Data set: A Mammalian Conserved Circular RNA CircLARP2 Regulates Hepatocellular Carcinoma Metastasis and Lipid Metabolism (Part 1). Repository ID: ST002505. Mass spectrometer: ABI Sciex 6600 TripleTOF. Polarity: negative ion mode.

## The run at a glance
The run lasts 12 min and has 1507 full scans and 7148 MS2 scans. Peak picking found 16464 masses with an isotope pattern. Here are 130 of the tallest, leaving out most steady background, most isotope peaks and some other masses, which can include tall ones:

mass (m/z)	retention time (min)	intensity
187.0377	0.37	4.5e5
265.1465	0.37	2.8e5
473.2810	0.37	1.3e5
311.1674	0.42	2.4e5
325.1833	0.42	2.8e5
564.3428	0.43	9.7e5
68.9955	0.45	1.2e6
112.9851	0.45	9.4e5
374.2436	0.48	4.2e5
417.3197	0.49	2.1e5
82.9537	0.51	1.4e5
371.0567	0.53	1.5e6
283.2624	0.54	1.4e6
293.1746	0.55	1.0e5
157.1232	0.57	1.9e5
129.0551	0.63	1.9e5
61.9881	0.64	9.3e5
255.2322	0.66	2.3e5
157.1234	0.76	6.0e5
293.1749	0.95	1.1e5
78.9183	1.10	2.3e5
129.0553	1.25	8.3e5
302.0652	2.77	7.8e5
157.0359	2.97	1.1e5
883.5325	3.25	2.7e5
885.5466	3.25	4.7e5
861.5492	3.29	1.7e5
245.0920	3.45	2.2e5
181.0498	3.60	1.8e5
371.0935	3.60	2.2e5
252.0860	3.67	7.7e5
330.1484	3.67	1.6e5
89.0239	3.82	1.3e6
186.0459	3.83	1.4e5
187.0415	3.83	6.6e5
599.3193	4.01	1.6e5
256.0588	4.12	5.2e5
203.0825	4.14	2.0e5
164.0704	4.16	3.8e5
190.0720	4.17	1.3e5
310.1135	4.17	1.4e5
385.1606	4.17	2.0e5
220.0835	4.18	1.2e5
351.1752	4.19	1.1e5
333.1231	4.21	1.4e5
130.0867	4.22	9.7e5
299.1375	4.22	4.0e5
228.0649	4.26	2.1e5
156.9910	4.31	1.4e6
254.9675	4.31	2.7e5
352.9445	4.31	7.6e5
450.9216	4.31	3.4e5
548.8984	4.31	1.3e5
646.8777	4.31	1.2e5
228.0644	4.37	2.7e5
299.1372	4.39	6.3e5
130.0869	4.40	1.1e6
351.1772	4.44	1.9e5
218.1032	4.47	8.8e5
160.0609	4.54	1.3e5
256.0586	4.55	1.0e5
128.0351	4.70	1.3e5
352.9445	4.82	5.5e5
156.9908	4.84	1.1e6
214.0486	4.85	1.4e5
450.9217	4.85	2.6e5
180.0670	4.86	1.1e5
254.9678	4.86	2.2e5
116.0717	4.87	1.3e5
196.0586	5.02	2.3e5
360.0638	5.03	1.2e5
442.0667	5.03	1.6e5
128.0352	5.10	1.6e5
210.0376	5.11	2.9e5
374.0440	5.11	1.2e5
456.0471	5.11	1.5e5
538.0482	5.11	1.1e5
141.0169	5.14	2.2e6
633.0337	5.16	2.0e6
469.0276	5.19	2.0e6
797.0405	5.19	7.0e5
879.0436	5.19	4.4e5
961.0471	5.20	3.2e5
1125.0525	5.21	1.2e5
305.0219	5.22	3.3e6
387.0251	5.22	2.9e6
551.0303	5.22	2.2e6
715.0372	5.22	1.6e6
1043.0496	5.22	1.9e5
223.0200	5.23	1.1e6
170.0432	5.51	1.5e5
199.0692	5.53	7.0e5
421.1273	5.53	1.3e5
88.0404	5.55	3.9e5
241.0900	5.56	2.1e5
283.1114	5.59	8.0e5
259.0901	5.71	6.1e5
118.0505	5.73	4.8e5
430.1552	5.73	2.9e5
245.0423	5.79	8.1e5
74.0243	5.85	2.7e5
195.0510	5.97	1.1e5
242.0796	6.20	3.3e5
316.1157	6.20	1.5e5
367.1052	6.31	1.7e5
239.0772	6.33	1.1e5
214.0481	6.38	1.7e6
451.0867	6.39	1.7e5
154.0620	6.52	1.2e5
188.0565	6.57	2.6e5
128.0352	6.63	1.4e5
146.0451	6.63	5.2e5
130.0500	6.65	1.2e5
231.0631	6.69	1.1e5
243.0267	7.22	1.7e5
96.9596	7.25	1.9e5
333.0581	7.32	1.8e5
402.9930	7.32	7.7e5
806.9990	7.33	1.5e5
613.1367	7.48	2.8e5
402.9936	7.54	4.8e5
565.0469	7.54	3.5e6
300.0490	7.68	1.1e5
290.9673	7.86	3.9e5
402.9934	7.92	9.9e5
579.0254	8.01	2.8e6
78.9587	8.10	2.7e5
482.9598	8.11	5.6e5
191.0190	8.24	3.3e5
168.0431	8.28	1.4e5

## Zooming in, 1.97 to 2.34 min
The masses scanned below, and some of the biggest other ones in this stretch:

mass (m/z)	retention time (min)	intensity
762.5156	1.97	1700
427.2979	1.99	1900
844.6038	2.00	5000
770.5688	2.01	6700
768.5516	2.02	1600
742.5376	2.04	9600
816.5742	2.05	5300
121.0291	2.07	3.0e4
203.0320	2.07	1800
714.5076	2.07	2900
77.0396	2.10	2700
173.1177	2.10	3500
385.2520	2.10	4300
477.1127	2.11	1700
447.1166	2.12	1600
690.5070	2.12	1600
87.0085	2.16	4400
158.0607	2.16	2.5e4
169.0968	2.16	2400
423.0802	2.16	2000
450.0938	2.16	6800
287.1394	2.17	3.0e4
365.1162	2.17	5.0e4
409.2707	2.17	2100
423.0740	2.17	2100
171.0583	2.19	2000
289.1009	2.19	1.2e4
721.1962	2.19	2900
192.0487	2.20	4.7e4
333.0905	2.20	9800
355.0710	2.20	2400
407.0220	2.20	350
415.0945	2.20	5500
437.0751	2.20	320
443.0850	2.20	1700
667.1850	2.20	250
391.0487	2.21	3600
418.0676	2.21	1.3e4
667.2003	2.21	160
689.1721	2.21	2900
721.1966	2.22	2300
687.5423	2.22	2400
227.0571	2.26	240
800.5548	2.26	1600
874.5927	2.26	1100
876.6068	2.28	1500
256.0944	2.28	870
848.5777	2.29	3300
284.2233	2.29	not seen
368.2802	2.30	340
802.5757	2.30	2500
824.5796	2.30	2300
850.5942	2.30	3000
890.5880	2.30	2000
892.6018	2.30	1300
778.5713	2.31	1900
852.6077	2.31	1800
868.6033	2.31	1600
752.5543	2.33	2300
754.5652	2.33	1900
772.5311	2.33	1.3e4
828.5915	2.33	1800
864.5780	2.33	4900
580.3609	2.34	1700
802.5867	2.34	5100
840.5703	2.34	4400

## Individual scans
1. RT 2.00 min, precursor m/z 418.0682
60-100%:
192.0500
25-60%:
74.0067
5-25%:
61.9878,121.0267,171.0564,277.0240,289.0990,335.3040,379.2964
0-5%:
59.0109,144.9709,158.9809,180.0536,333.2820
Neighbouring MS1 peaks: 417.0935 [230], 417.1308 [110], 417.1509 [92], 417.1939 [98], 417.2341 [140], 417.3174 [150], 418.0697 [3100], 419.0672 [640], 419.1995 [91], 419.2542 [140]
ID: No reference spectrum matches. Candidate ion formulas, none certain: C16H15F3N3O5S- 0.30.

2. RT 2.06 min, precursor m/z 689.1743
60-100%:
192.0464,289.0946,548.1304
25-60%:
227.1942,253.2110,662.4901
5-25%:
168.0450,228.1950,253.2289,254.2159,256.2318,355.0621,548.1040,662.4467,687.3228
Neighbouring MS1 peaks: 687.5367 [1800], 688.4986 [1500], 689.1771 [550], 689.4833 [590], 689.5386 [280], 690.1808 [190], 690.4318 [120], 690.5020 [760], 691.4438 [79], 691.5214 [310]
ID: Best ion formula, uncertain: C32H34N4NaO8S2-. This ion alone may not settle the call. The spectrum may be mixed.

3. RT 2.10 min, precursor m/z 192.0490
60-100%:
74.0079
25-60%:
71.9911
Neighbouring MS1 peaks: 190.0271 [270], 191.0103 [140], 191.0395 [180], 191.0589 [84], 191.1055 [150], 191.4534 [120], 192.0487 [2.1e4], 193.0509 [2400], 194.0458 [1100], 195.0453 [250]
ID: Ion C10H10NOS-, likely [M-H]- of C10H11NOS; structure open. Likely class: Benzene and substituted derivatives.
Ranked candidates for C10H11NOS [M-H]-: N-ethanethioyl-2-phenylacetamide, CC(=S)NC(=O)Cc1ccccc1 0.20 | O=C(Cc1ccccc1)NC=CS (in silico) 0.10 | none of these 0.70
Peak assignments: 71.9911 C2H2NS- | 74.0079 C2H4NS-

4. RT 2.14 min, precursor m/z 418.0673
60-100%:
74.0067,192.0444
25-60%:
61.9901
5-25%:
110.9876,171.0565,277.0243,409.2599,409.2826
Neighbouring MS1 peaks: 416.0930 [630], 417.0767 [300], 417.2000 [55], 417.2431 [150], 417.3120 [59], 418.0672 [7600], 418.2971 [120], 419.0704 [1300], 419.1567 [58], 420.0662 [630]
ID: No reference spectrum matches. Candidate ion formulas, none certain: C16H15F3N3O5S- 0.21.

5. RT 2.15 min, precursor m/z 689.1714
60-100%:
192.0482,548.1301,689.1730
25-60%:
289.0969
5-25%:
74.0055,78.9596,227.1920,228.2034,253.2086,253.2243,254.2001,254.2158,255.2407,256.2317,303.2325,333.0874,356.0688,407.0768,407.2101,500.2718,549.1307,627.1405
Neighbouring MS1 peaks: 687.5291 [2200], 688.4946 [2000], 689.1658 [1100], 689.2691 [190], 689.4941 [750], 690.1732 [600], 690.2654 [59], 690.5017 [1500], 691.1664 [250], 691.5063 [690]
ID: Ion formula C32H34N4NaO8S2-; adduct and structure open. This ion alone may not settle the call.
Peak assignments: 74.0055 C2H4NS- | 689.1730 C32H34N4NaO8S2- precursor

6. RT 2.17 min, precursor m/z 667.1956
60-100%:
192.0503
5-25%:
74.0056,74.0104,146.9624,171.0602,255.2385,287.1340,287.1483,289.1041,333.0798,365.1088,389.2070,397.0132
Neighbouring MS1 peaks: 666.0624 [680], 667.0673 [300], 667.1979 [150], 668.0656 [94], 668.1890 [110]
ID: Ion formula C32H35N4O8S2-; adduct and structure open.
Peak assignments: 74.0056 C2H4NS-

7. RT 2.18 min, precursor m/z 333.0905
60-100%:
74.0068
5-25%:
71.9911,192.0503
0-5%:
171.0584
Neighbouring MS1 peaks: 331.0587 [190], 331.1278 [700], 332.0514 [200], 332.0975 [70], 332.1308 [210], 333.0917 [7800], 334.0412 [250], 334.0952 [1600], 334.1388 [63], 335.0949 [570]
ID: Level 2: Penicillin G | C16H18N2O4S | [M-H]- | CC1(C)SC2C(N=C(O)Cc3ccccc3)C(=O)N2C1C(=O)O.
Peak assignments: 71.9911 C2H2NS- | 74.0068 C2H4NS- | 171.0584 C7H11N2OS- | 192.0503 C10H10NOS-

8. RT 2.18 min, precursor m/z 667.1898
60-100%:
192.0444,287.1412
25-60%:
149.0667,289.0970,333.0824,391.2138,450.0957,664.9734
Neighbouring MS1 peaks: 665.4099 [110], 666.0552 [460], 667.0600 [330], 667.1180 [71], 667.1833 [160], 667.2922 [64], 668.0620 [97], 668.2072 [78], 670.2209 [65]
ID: Appears at about the same time as scan 7, and the two masses fit one molecule, C16H18N2O4S, as [M-H]- there and [2M-H]- here. The ion is then C32H35N4O8S2-.

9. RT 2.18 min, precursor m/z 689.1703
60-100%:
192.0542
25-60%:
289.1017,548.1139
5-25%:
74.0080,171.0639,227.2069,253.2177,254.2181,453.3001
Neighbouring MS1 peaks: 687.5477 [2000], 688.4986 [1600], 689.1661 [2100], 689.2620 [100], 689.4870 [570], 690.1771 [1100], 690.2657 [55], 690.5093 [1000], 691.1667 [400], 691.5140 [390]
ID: Ion formula C32H34N4NaO8S2-; adduct and structure open. This ion alone may not settle the call.
Peak assignments: 74.0080 C2H4NS- | 192.0542 C10H7N3Na-

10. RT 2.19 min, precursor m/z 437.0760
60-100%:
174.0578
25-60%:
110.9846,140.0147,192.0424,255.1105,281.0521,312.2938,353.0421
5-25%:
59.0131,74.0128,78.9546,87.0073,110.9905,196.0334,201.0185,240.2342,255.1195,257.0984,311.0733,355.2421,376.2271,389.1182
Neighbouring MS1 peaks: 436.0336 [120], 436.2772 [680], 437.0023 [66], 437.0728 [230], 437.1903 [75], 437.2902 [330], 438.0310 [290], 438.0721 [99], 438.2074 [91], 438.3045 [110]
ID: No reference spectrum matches. Formula: undetermined. Small ions: 87.0073 C3H3O3-, 59.0131 C2H3O2-. The spectrum may be mixed.

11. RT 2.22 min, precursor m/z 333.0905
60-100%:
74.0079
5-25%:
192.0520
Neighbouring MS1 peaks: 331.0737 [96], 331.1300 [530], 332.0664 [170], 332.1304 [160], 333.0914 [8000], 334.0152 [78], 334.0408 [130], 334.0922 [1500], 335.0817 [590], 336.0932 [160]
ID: [M-H]- of Penicillin G (C16H18N2O4S); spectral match. c1ccccc1CC(O)=NC1C(=O)N2C1SC(C)(C)C2C(=O)O.
Peak assignments: 74.0079 C2H4NS-

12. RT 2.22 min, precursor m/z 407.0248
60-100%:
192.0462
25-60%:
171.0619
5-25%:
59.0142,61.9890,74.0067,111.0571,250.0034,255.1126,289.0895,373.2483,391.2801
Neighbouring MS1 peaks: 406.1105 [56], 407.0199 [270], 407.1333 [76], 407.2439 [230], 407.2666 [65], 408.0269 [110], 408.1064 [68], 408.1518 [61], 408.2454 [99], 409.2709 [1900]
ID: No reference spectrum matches. Formula: undetermined. Small ions: 111.0571 C5H7N2O-, 59.0142 C2H3O2-.

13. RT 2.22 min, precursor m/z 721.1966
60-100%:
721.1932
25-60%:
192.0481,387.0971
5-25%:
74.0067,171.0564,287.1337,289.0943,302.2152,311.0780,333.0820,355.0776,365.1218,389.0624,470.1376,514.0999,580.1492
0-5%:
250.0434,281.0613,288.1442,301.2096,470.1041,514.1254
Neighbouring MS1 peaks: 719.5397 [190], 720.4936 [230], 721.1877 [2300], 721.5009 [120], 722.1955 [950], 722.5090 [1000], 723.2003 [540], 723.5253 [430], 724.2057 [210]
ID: Best ion formula, uncertain: C30H34BrN12O5-. This scan alone may not settle the call.
Ranked candidates for C30H35BrN12O5 [M-H]-: Brostallicin, C=C(Br)C(=O)Nc1cc(C(=O)Nc2cc(C(=O)Nc3cc(C(=O)Nc4cc(C(=O)NCCNC(=N)N)n(C)c4)n(C)c3)n(C)c2)n(C)c1 0.18 | none of these 0.82
Peak assignments: 171.0564 C10H7N2O- | 301.2096 C11H25N8O2- | 302.2152 C19H28NO2- | 721.1932 C30H34BrN12O5- precursor

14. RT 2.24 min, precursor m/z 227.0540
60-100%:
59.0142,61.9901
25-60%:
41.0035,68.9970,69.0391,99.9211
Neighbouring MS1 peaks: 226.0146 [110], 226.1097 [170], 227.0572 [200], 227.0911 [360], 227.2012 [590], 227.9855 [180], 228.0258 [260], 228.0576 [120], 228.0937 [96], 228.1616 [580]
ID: Best ion formula, uncertain: C10H11O6-. This scan alone may not settle the call.
Peak assignments: 41.0035 C2HO- | 59.0142 C2H3O2- | 68.9970 C3HO2-

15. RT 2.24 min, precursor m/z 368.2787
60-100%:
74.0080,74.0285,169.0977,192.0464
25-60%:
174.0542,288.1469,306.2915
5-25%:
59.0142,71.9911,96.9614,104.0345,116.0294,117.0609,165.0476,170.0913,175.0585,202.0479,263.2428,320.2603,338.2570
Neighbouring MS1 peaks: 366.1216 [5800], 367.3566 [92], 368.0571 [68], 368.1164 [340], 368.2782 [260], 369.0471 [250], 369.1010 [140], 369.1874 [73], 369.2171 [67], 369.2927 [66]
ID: Best ion formula, uncertain: C21H38NO4-. This scan alone may not settle the call. Much of the strong signal is not assigned to this ion. The spectrum may be mixed.

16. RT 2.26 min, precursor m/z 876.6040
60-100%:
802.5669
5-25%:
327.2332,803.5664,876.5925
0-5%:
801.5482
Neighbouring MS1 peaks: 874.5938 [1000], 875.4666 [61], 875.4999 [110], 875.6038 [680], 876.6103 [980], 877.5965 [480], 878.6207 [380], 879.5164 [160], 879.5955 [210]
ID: Best ion formula, uncertain: C46H87NO12P-. This ion alone may not settle the call.

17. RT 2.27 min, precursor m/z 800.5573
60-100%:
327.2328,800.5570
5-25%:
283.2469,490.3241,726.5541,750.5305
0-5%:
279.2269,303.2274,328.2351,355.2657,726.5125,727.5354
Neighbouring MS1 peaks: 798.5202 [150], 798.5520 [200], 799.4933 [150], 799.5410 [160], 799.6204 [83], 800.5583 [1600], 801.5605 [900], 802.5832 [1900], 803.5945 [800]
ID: Ion formula C47H79NO7P-; adduct and structure open.
Peak assignments: 355.2657 C24H35O2- | 726.5541 C45H77NO4P- | 800.5570 C47H79NO7P- precursor

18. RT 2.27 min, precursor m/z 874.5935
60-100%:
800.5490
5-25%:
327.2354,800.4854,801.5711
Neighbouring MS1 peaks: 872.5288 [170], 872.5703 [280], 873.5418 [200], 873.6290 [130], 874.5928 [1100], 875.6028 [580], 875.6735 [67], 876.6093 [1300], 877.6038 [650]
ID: Best ion formula, uncertain: C50H85NO9P-. Much of the strong signal is not assigned to this ion.

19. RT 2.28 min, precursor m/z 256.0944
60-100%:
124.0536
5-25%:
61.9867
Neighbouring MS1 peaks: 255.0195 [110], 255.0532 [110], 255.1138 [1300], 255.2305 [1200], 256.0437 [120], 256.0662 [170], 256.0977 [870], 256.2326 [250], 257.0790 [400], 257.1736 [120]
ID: Best ion formula, uncertain: C10H14N3O5-.

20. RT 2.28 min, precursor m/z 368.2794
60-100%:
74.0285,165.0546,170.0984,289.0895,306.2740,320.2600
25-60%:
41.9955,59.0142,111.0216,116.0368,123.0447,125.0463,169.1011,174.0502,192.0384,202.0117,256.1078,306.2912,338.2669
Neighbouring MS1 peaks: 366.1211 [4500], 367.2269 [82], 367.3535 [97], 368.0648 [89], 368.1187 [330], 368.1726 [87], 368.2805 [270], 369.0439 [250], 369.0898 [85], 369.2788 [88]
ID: Best ion formula, uncertain: C21H38NO4-. This scan alone may not settle the call. The spectrum may be mixed.

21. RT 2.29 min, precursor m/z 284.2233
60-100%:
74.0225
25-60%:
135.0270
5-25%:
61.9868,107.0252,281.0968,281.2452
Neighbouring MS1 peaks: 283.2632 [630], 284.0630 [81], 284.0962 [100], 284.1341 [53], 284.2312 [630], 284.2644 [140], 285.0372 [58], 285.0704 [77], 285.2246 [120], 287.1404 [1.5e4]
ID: Best ion formula, uncertain: C16H30NO3-. Much of the strong signal is not assigned to this ion.

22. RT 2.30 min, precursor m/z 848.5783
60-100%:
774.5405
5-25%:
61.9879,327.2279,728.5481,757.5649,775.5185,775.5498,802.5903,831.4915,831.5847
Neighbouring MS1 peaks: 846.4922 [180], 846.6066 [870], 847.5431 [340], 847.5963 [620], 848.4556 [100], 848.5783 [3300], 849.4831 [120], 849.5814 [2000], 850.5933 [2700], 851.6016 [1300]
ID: Best ion formula, uncertain: C48H83NO9P-. This scan alone may not settle the call.
Peak assignments: 774.5405 C45H77NO7P-

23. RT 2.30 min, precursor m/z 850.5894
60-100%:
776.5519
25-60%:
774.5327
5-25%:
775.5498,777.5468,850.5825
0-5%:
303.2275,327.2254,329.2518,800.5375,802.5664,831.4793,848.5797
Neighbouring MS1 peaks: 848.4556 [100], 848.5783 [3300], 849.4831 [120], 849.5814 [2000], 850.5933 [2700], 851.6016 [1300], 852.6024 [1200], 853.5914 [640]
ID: Best ion formula, uncertain: C48H85NO9P-. This scan alone may not settle the call.
Peak assignments: 329.2518 C22H33O2- | 776.5519 C45H79NO7P- | 777.5468 C45H78O8P- | 802.5664 C47H81NO7P-

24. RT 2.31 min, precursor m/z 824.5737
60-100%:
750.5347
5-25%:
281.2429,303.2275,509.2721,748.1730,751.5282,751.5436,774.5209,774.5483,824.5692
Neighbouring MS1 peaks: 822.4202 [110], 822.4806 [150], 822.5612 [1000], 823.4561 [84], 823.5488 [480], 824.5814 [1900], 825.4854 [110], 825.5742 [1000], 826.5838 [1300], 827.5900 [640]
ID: Best ion formula, uncertain: C46H83NO9P-. This scan alone may not settle the call. Much of the strong signal is not assigned to this ion.

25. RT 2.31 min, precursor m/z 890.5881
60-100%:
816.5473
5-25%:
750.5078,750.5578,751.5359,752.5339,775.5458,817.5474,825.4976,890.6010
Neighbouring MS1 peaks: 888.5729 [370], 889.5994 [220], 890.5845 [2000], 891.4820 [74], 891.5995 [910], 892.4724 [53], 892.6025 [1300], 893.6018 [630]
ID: Likely the lipid PC 40:7 (C48H82NO8P, [M+CH3COO]-).
Peak assignments: 816.5473 C47H79NO8P- | 890.6010 C50H85NO10P- precursor

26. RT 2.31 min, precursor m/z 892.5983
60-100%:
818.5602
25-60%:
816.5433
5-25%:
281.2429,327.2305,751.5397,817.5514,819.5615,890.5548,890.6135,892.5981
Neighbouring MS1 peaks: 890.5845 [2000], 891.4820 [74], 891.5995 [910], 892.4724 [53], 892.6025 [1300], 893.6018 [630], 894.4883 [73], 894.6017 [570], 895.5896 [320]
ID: Best ion formula, uncertain: C50H85NO10P-. The selected precursor is its M+2 isotope peak.

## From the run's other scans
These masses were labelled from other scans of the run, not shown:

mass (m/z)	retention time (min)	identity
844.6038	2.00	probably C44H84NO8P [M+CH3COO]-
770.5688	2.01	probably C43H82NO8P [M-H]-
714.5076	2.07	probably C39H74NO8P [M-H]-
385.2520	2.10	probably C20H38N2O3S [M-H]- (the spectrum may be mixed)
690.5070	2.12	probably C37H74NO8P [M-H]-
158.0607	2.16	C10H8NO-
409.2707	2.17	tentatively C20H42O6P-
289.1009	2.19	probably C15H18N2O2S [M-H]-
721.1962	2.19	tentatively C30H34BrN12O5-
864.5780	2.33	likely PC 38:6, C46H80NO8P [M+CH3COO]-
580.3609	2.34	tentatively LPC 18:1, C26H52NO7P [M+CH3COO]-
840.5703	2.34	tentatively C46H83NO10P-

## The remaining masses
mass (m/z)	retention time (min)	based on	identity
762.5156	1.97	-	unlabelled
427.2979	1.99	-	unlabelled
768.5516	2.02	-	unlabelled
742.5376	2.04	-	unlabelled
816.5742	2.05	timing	probably [M+HCOO]- of the molecule that gives 770.5688 (C43H82NO8P)
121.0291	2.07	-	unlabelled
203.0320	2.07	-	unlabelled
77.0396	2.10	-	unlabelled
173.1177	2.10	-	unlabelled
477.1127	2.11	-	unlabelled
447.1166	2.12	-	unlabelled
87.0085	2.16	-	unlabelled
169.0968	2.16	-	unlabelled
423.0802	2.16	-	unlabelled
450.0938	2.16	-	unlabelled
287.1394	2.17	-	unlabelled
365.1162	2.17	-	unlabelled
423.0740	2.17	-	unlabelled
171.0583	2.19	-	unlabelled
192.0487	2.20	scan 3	probably C10H11NOS [M-H]-
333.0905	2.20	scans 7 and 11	putatively Penicillin G, C16H18N2O4S [M-H]-
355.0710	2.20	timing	probably [M+Na-2H]- of the molecule that gives 333.0905 (putatively Penicillin G)
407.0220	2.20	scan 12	unlabelled
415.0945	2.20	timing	probably [M-H+CH3COONa]- of the molecule that gives 333.0905 (putatively Penicillin G)
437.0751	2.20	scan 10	unlabelled
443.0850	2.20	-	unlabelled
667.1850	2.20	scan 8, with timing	probably [2M-H]- of the molecule that gives 333.0905 (putatively Penicillin G)
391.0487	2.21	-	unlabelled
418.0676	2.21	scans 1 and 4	unlabelled
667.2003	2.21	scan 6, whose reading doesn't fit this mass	unlabelled
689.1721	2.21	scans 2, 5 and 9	tentatively C32H34N4NaO8S2- (the spectrum may be mixed)
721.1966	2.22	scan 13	tentatively C30H34BrN12O5-
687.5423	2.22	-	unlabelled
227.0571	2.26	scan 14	tentatively C10H11O6-
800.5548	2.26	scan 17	C47H79NO7P-
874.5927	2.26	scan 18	tentatively C50H85NO9P- (the spectrum may be mixed)
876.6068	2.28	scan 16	tentatively C46H87NO12P-
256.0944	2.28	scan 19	tentatively C10H14N3O5-
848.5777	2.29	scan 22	tentatively C48H83NO9P-
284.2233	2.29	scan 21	tentatively C16H30NO3- (the spectrum may be mixed) (not in the survey scan, so doubtful)
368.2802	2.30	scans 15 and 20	tentatively C21H38NO4- (the spectrum may be mixed)
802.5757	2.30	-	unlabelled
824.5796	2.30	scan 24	tentatively C46H83NO9P- (the spectrum may be mixed)
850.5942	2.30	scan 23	tentatively C48H85NO9P-
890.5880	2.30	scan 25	likely PC 40:7, C48H82NO8P [M+CH3COO]-
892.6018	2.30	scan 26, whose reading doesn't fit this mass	unlabelled
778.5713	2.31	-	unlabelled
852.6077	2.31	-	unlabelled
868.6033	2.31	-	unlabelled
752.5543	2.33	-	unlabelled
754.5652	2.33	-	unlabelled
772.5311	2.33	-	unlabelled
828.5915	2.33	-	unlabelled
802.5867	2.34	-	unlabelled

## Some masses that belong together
- At 2.01 min, 2 masses probably come from one molecule, C43H82NO8P: 770.5688 [M-H]- and 816.5742 [M+HCOO]-.
- At 2.20 min, 4 masses probably come from one molecule, putatively Penicillin G (C16H18N2O4S): 333.0905 [M-H]-, 355.0710 [M+Na-2H]-, 415.0945 [M-H+CH3COONa]- and 667.1850 [2M-H]-.